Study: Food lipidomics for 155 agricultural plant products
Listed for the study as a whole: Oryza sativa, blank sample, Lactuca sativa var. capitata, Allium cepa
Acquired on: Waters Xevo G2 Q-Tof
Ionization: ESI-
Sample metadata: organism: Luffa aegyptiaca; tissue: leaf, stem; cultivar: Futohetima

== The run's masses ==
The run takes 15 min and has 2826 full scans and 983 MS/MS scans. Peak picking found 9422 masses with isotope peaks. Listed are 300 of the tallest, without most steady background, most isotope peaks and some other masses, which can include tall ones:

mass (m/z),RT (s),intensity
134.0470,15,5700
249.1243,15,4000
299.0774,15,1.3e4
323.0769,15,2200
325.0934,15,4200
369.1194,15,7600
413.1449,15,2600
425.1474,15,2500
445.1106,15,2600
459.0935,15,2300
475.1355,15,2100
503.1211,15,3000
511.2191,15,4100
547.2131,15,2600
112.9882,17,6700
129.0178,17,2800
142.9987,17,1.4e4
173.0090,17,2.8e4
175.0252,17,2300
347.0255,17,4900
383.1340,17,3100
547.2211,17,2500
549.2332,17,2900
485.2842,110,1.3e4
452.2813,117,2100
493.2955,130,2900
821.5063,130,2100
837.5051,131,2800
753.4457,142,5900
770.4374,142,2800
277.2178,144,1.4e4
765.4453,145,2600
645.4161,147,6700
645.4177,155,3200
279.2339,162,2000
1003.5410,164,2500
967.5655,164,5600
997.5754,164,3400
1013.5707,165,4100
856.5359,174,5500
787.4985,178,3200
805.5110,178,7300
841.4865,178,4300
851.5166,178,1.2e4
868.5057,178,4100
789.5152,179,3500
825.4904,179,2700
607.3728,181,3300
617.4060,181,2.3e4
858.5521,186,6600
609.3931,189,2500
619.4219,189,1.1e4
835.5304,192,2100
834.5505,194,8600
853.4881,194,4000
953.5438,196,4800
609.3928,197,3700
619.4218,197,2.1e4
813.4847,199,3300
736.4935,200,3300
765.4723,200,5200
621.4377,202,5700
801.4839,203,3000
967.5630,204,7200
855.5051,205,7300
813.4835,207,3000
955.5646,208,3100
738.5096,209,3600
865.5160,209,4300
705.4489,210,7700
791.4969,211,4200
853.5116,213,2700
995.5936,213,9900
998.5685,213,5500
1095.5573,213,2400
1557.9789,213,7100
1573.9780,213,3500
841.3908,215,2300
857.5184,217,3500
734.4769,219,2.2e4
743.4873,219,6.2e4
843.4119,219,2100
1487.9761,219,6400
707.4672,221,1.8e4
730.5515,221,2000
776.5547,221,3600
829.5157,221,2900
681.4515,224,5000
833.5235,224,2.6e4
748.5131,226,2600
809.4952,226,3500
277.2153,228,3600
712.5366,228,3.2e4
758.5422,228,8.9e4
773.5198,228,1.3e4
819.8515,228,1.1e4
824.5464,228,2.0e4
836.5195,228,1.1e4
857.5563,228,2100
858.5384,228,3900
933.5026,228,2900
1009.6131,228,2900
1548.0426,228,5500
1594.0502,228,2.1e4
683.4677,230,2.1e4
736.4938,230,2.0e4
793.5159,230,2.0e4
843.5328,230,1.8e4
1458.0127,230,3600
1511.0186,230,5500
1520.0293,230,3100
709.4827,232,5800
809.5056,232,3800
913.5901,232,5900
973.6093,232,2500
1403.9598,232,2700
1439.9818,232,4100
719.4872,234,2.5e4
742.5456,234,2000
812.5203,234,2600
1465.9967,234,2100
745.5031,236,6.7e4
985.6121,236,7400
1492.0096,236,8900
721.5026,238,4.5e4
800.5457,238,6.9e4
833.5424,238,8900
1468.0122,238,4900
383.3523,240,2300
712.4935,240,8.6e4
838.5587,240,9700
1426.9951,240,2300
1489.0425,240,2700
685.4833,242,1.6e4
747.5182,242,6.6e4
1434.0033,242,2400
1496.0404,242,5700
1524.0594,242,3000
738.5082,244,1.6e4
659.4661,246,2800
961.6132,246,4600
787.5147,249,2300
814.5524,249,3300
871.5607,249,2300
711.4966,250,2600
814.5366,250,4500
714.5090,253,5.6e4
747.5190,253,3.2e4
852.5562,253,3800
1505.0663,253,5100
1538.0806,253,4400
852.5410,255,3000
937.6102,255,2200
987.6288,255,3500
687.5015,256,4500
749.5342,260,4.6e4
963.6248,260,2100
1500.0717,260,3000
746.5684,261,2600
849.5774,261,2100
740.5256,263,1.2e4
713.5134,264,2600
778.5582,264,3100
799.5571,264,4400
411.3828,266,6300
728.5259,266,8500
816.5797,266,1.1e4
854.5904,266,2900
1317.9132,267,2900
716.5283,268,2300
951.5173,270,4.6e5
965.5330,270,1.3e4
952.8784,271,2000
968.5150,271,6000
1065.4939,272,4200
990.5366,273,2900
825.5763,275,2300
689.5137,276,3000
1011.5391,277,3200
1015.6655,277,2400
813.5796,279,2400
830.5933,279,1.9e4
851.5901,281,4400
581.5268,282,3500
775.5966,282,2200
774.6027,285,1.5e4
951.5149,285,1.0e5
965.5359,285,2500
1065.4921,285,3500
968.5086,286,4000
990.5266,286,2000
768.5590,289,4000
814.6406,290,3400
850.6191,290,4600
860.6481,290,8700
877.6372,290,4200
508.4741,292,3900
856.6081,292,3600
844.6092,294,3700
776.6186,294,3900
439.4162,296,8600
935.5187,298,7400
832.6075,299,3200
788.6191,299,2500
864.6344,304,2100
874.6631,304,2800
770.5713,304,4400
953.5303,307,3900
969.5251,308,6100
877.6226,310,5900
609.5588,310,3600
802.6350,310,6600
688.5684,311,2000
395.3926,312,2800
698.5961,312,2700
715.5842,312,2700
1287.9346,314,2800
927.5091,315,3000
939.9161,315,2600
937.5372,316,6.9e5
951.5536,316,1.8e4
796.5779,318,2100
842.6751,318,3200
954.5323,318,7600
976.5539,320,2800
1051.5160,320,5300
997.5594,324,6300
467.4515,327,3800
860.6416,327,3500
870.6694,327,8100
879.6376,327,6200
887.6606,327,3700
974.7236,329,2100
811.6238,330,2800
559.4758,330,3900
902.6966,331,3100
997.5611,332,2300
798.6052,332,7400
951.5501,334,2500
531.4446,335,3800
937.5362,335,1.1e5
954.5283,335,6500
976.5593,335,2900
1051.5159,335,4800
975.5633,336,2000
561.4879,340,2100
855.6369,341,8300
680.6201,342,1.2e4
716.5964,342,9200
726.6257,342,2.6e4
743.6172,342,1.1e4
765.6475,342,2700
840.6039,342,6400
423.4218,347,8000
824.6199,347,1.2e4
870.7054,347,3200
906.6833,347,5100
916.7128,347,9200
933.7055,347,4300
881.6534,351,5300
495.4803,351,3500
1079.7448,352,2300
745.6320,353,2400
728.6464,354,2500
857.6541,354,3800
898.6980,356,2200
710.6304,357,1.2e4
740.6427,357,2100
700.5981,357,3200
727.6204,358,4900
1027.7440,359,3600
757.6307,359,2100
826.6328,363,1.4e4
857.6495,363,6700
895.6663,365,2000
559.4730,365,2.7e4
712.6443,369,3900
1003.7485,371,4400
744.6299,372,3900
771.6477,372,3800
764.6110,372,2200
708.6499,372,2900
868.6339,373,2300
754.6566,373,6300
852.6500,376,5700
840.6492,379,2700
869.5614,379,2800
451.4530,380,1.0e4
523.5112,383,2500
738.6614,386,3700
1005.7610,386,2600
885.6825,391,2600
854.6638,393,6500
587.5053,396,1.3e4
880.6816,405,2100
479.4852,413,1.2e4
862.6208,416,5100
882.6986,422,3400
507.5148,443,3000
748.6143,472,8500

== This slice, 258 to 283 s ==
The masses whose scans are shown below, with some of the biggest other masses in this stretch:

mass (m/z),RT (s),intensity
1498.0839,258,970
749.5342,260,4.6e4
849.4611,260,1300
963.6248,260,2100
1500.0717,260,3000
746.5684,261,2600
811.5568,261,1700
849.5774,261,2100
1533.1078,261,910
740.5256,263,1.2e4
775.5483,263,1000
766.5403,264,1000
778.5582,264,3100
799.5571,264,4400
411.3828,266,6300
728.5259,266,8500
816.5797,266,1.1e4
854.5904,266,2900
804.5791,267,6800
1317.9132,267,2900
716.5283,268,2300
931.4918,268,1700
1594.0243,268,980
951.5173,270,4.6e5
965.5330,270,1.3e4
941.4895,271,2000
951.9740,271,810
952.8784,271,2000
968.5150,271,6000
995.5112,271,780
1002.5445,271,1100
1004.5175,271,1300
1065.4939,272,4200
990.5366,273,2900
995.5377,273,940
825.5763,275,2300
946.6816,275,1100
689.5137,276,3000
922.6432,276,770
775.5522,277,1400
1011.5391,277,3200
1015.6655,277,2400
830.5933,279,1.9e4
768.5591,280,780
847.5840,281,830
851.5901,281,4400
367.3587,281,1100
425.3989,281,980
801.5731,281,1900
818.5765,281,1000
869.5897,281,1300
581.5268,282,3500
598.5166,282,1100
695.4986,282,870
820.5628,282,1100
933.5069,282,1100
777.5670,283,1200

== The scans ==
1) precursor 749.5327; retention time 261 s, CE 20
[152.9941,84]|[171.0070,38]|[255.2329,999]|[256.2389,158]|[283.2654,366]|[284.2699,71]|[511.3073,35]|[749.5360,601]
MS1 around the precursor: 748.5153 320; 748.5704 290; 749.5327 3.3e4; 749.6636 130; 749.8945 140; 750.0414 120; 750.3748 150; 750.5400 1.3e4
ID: Ion formula C40H78O10P-; adduct and structure open. Likely class: Glycerophospholipids.
Peak formulas, by exact mass:
  m/z 255.2329 C16H31O2-
  m/z 283.2654 C18H35O2-
  m/z 749.5360 precursor

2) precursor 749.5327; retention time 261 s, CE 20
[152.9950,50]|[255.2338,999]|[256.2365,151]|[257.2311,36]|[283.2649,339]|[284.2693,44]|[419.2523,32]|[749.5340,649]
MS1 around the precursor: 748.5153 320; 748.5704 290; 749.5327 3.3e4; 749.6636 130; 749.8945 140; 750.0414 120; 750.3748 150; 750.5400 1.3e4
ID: Lipid: PG 16:0_18:0 (C40H79O10P, [M-H]-).
Peak formulas, by exact mass:
  m/z 255.2338 C16H31O2-
  m/z 283.2649 C18H35O2-
  m/z 749.5340 precursor

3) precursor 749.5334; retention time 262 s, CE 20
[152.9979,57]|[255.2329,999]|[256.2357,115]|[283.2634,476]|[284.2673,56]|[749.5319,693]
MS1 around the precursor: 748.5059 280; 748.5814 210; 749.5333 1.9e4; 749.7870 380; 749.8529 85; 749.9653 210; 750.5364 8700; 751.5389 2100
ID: Ion formula C40H78O10P-; adduct and structure open. Likely class: Glycerophospholipids.
Peak formulas, by exact mass:
  m/z 255.2329 C16H31O2-
  m/z 283.2634 C18H35O2-
  m/z 749.5319 precursor

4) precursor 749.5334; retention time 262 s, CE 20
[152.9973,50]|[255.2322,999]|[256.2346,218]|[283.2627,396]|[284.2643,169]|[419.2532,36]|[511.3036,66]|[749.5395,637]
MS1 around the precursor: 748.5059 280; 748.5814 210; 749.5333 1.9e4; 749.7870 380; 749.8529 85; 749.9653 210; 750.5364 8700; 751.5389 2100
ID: PG 16:0_18:0, C40H79O10P, [M-H]-; phosphatidylglycerol (or its isomer BMP) by its class-specific fragments.
Peak formulas, by exact mass:
  m/z 255.2322 C16H31O2-
  m/z 511.3036 C24H48O9P-
  m/z 749.5395 precursor

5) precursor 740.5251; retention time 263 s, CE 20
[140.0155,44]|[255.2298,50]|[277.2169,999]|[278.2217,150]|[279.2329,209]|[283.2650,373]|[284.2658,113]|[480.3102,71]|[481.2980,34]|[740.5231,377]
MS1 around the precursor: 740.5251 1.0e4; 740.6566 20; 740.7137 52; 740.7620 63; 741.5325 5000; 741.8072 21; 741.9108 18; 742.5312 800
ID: A weak lead: PE 36:3, C41H76NO8P, [M-H]-.
Peak formulas, by exact mass:
  m/z 277.2169 C18H29O2-
  m/z 279.2329 C18H31O2-
  m/z 283.2650 C18H35O2-
  m/z 480.3102 C23H47NO7P-
  m/z 740.5231 precursor

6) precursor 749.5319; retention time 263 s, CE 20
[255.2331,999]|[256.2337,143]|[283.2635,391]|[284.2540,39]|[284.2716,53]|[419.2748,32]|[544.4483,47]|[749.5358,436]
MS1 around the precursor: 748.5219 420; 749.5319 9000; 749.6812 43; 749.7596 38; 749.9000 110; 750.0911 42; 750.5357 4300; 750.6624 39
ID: Ion C40H78O10P-, likely [M-H]- of C40H79O10P; structure open. Likely class: Glycerophospholipids.
Peak formulas, by exact mass:
  m/z 255.2331 C16H31O2-
  m/z 283.2635 C18H35O2-
  m/z 749.5358 precursor

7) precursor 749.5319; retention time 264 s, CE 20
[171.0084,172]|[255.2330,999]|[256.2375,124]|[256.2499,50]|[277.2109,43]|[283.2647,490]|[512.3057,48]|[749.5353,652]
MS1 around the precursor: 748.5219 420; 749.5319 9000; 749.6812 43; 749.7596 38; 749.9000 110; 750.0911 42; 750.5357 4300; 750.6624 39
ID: Ion C40H78O10P-, likely [M-H]- of C40H79O10P; structure open. Likely class: Glycerophospholipids.
Peak formulas, by exact mass:
  m/z 255.2330 C16H31O2-
  m/z 283.2647 C18H35O2-
  m/z 749.5353 precursor

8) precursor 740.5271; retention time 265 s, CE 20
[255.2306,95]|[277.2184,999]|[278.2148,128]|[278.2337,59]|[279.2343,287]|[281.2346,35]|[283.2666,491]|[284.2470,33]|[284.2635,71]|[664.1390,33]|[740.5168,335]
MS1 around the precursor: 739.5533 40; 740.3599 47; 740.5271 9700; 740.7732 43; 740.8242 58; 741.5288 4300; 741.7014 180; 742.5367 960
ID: phosphatidylethanolamine; PE 18:0_18:3; C41H76NO8P; [M-H]-. Chain lengths come from the fragments; sn-positions and double-bond positions are open.
Peak formulas, by exact mass:
  m/z 277.2184 C18H29O2-
  m/z 278.2337 C14H32NO4-
  m/z 279.2343 C18H31O2-
  m/z 740.5168 precursor

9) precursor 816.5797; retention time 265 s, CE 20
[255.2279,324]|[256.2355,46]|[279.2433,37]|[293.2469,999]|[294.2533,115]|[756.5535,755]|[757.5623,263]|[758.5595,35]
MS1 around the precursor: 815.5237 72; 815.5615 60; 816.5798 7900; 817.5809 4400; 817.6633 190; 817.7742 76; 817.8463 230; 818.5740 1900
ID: PC 35:2, C43H82NO8P, [M+HCOO]- (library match).
Peak formulas, by exact mass:
  m/z 756.5535 C42H79NO8P- (C2H4O2 lost)
  m/z 757.5623 C42H80NO8P-•

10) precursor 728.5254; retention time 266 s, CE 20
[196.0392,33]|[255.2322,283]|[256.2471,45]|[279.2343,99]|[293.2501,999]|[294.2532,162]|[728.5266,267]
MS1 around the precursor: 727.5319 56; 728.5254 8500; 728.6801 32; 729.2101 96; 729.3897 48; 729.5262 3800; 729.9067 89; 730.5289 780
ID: Lipid: PE 16:0_19:2 (C40H76NO8P, [M-H]-).
Peak formulas, by exact mass:
  m/z 255.2322 C16H31O2-
  m/z 279.2343 C18H31O2-
  m/z 293.2501 C19H33O2-
  m/z 728.5266 precursor

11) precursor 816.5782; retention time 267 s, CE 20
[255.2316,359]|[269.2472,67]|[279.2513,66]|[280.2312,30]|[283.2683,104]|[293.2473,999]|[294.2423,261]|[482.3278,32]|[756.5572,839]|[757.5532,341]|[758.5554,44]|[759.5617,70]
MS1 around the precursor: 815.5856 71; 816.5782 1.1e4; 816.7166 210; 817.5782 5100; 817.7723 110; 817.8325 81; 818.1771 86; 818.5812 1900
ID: phosphatidylcholine; PC 16:0_19:2; C43H82NO8P; [M+HCOO]-.
Peak formulas, by exact mass:
  m/z 269.2472 C17H33O2-
  m/z 293.2473 C19H33O2-
  m/z 756.5572 C42H79NO8P- (C2H4O2 lost)

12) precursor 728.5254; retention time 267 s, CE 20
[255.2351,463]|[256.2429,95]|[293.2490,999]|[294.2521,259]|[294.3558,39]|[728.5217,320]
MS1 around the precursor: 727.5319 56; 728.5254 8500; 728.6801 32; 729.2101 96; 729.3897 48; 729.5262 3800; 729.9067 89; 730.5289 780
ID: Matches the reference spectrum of PE 16:0_19:2: C40H76NO8P, ion [M-H]-. Double-bond positions are not determined. Class: phosphatidylethanolamine.
Peak formulas, by exact mass:
  m/z 293.2490 C19H33O2-
  m/z 728.5217 precursor

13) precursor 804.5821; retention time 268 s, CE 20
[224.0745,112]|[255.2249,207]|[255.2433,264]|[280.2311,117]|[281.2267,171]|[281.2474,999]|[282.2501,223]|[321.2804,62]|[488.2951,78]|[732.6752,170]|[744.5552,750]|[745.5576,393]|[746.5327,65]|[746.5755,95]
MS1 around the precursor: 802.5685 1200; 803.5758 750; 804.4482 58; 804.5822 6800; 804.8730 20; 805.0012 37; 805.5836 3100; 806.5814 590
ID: Ion C44H83ClNO9-, likely [M+Cl]- of C44H83NO9; structure open. A better scan would help confirm this.
Peak formulas, by exact mass:
  m/z 281.2267 C21H29-
  m/z 281.2474 C18H33O2-
  m/z 321.2804 C21H37O2-
  m/z 744.5552 C42H79ClNO7- (C2H4O2 lost)
  m/z 746.5327 C41H77ClNO8- (C3H6O lost)
  m/z 746.5755 C42H81ClNO7- (C2H2O2 lost)

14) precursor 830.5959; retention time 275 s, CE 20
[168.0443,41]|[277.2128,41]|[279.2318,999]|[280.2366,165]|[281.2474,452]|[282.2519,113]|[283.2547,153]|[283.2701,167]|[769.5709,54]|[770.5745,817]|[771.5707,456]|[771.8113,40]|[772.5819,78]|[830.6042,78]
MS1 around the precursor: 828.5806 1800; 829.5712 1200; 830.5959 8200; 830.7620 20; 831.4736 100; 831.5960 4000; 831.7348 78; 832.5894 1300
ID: PC 18:1_18:1, C44H84NO8P, [M+HCOO]-; phosphatidylcholine by its class-specific fragments. Double-bond positions are not determined.
Peak formulas, by exact mass:
  m/z 168.0443 C4H11NO4P-
  m/z 279.2318 C18H31O2-
  m/z 281.2474 C18H33O2-
  m/z 770.5745 C43H81NO8P- (C2H4O2 lost)

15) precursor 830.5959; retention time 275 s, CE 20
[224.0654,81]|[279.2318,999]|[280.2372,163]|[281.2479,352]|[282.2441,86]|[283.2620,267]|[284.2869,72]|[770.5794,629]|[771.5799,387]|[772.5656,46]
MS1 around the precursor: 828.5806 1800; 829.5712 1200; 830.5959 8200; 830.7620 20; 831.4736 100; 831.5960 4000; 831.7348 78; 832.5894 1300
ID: Ion C45H85NO10P-, likely [M+HCOO]- of C44H84NO8P; structure open. Likely class: Glycerophospholipids.
Peak formulas, by exact mass:
  m/z 279.2318 C18H31O2-
  m/z 281.2479 C18H33O2-
  m/z 282.2441 C17H32NO2-
  m/z 771.5799 C43H82NO8P-•

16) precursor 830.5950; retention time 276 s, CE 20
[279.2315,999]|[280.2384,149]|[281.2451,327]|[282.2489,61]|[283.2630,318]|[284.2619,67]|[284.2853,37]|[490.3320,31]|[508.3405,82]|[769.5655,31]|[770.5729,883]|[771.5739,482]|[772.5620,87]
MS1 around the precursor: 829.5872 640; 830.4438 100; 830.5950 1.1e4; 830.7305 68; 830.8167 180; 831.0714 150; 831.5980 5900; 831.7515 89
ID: PC 18:0_18:2, C44H84NO8P, [M+HCOO]-; phosphatidylcholine by its class-specific fragments. Double-bond positions are not determined.
Peak formulas, by exact mass:
  m/z 279.2315 C18H31O2-
  m/z 283.2630 C18H35O2-
  m/z 508.3405 C25H51NO7P-
  m/z 770.5729 C43H81NO8P- (C2H4O2 lost)

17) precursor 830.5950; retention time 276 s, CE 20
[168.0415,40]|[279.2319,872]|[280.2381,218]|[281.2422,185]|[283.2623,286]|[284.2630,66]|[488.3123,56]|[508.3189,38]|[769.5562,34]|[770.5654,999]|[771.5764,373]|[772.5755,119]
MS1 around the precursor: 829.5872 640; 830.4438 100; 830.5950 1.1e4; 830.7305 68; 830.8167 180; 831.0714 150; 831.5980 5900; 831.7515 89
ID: The fragments point to phosphatidylcholine: PC 18:0_18:2, C44H84NO8P, [M+HCOO]-.
Peak formulas, by exact mass:
  m/z 279.2319 C18H31O2-
  m/z 771.5764 C43H82NO8P-•

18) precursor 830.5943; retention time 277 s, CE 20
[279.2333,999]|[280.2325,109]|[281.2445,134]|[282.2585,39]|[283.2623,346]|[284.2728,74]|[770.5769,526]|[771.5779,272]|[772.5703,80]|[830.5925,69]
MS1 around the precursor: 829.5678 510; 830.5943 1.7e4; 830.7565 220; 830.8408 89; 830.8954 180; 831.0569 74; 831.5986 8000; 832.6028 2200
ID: phosphatidylcholine; PC 18:0_18:2; C44H84NO8P; [M+HCOO]-.
Peak formulas, by exact mass:
  m/z 279.2333 C18H31O2-
  m/z 771.5779 C43H82NO8P-•
  m/z 830.5925 precursor

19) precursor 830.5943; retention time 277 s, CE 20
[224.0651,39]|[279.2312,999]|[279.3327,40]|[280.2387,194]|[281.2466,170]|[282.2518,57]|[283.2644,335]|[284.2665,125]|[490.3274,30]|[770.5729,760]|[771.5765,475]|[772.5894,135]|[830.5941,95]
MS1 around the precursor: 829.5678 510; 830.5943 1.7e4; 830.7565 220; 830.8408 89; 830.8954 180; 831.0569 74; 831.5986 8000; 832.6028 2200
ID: Level 3: PC 36:2 | C44H84NO8P | [M+HCOO]-. Only the total of carbons and double bonds is known.
Peak formulas, by exact mass:
  m/z 283.2644 C18H35O2-
  m/z 770.5729 C43H81NO8P- (C2H4O2 lost)
  m/z 771.5765 C43H82NO8P-•
  m/z 772.5894 C43H83NO8P- (C2H2O2 lost)
  m/z 830.5941 precursor

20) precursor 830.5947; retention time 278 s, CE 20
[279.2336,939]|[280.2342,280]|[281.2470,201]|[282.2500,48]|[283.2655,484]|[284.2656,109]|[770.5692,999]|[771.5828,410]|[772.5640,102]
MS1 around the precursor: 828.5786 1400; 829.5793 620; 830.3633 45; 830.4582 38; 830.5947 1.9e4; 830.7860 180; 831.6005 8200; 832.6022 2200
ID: PC 36:2, C44H84NO8P, [M+HCOO]-; phosphatidylcholine by its class-specific fragments. Only the total of carbons and double bonds is known.
Peak formulas, by exact mass:
  m/z 279.2336 C18H31O2-
  m/z 283.2655 C18H35O2-
  m/z 770.5692 C43H81NO8P- (C2H4O2 lost)
  m/z 772.5640 C43H81O9P-•

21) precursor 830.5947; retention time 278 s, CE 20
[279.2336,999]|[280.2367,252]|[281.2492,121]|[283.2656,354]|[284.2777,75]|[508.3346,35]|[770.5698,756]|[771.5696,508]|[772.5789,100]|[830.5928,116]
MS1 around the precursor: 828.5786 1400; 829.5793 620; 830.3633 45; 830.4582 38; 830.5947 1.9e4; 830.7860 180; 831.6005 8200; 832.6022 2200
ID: PC 36:2, C44H84NO8P, [M+HCOO]-; phosphatidylcholine by its class-specific fragments. Only the total of carbons and double bonds is known.
Peak formulas, by exact mass:
  m/z 279.2336 C18H31O2-
  m/z 281.2492 C18H33O2-
  m/z 283.2656 C18H35O2-
  m/z 770.5698 C43H81NO8P- (C2H4O2 lost)
  m/z 830.5928 precursor

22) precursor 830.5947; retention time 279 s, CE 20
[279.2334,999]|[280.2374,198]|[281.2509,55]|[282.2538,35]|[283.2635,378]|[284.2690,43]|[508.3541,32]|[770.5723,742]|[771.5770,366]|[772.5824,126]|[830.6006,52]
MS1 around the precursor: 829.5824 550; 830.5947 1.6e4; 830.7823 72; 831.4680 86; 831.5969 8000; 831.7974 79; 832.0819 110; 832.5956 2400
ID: Level 3: PC 18:0_18:2 | C44H84NO8P | [M+HCOO]-.
Peak formulas, by exact mass:
  m/z 279.2334 C18H31O2-
  m/z 283.2635 C18H35O2-
  m/z 770.5723 C43H81NO8P- (C2H4O2 lost)
  m/z 830.6006 precursor

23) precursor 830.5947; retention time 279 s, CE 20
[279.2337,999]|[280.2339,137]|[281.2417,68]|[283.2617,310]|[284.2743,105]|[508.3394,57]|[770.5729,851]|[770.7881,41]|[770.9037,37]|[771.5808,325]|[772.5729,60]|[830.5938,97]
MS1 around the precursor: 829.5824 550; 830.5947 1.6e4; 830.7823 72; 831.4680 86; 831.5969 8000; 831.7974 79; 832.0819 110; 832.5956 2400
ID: Ion C45H85NO10P-, likely [M+HCOO]- of C44H84NO8P; structure open. Likely class: Glycerophospholipids.
Peak formulas, by exact mass:
  m/z 279.2337 C18H31O2-
  m/z 508.3394 C25H51NO7P-
  m/z 770.5729 C43H81NO8P- (C2H4O2 lost)
  m/z 771.5808 C43H82NO8P-•
  m/z 830.5938 precursor

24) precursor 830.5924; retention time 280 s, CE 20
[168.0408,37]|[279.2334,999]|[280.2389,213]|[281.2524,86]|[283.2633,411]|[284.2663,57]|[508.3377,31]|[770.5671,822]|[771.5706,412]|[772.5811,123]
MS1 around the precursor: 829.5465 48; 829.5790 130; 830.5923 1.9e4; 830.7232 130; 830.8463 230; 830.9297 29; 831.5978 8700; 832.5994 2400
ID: Lipid: PC 18:0_18:2 (C44H84NO8P, [M+HCOO]-).
Peak formulas, by exact mass:
  m/z 279.2334 C18H31O2-
  m/z 283.2633 C18H35O2-
  m/z 770.5671 C43H81NO8P- (C2H4O2 lost)

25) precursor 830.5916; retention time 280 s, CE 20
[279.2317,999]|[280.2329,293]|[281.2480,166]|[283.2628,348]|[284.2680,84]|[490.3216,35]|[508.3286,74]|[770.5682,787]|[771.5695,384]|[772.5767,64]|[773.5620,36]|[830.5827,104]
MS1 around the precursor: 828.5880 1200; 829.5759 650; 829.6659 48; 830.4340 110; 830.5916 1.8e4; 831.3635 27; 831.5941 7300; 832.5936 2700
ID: Lipid: PC 36:2 (C44H84NO8P, [M+HCOO]-).
Peak formulas, by exact mass:
  m/z 279.2317 C18H31O2-
  m/z 281.2480 C18H33O2-
  m/z 283.2628 C18H35O2-
  m/z 508.3286 C28H46NO7-
  m/z 770.5682 C43H81NO8P- (C2H4O2 lost)
  m/z 830.5827 precursor

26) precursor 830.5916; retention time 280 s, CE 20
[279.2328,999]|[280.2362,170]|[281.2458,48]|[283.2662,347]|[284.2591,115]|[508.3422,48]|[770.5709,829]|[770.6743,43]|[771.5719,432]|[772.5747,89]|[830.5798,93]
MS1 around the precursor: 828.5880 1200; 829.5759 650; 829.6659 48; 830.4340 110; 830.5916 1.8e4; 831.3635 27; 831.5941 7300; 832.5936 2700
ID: [M+HCOO]- of PC 18:0_18:2, C44H84NO8P (rule-based lipid annotation).
Peak formulas, by exact mass:
  m/z 279.2328 C18H31O2-
  m/z 283.2662 C18H35O2-
  m/z 284.2591 C17H34NO2-
  m/z 508.3422 C25H51NO7P-
  m/z 770.5709 C43H81NO8P- (C2H4O2 lost)

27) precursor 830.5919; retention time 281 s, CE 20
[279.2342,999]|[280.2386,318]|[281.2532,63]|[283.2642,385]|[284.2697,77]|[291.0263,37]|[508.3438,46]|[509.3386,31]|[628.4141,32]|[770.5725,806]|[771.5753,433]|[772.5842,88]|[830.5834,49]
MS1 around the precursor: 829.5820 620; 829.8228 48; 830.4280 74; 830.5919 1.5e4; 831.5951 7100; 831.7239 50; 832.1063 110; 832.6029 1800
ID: Fragments are those of a phosphatidylcholine. Mass fits PC 18:0_18:2, C44H84NO8P, as [M+HCOO]-.
Peak formulas, by exact mass:
  m/z 279.2342 C18H31O2-
  m/z 283.2642 C18H35O2-
  m/z 508.3438 C25H51NO7P-
  m/z 770.5725 C43H81NO8P- (C2H4O2 lost)
  m/z 771.5753 C43H82NO8P-•
  m/z 772.5842 C43H83NO8P- (C2H2O2 lost)
  m/z 830.5834 precursor

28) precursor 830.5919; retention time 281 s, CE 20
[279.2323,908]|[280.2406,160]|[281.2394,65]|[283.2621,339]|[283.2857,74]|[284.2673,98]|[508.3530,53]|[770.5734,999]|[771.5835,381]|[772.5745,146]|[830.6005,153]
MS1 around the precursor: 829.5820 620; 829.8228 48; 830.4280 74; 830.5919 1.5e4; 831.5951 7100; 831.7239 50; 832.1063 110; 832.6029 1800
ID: phosphatidylcholine; PC 18:0_18:2; C44H84NO8P; [M+HCOO]-.
Peak formulas, by exact mass:
  m/z 279.2323 C18H31O2-
  m/z 770.5734 C43H81NO8P- (C2H4O2 lost)
  m/z 830.6005 precursor

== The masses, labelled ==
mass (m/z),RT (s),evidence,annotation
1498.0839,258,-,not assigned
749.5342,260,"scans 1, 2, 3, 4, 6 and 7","PG 16:0_18:0 or its isomer BMP, C40H79O10P [M-H]-"
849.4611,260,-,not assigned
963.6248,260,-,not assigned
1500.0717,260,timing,probably [2M-H]- of the molecule that gives 749.5342 (PG 16:0_18:0 or its isomer BMP)
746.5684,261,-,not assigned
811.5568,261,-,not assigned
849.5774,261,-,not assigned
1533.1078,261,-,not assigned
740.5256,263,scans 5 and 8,"PE 18:0_18:3, C41H76NO8P [M-H]-"
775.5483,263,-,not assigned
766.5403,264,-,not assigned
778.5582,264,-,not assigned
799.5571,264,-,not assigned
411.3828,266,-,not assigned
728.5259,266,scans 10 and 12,"PE 16:0_19:2, C40H76NO8P [M-H]-"
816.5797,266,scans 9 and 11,"putatively PC 35:2, C43H82NO8P [M+HCOO]-"
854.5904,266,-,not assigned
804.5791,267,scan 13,probably C44H83NO9 [M+Cl]-
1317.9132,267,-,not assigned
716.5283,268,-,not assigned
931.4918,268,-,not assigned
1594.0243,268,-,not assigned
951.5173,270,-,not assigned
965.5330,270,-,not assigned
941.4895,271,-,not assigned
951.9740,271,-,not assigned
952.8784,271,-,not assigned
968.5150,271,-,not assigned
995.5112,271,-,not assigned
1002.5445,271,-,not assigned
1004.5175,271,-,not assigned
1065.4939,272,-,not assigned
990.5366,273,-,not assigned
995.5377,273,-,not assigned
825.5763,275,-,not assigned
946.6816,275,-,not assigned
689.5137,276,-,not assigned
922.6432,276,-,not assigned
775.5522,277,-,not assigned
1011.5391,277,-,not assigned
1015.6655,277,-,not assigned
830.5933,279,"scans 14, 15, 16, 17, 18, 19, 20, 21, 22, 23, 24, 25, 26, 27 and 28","PC 18:1_18:1, C44H84NO8P [M+HCOO]-"
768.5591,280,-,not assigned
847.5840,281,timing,probably [M+NO3]- of the molecule that gives 830.5933 (PC 18:1_18:1)
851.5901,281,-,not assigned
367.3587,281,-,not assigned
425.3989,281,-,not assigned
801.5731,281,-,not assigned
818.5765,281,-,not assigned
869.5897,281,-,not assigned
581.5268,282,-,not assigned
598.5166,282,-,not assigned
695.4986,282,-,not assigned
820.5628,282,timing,probably [M+Cl]- of the molecule that gives 830.5933 (PC 18:1_18:1)
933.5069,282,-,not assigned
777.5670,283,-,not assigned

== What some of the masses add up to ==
- At 260 s, 2 masses probably come from one molecule, PG 16:0_18:0 or its isomer BMP (C40H79O10P): 749.5342 [M-H]- and 1500.0717 [2M-H]-.
- At 279 s, 3 masses probably come from one molecule, PC 18:1_18:1 (C44H84NO8P): 830.5933 [M+HCOO]-, 820.5628 [M+Cl]- and 847.5840 [M+NO3]-.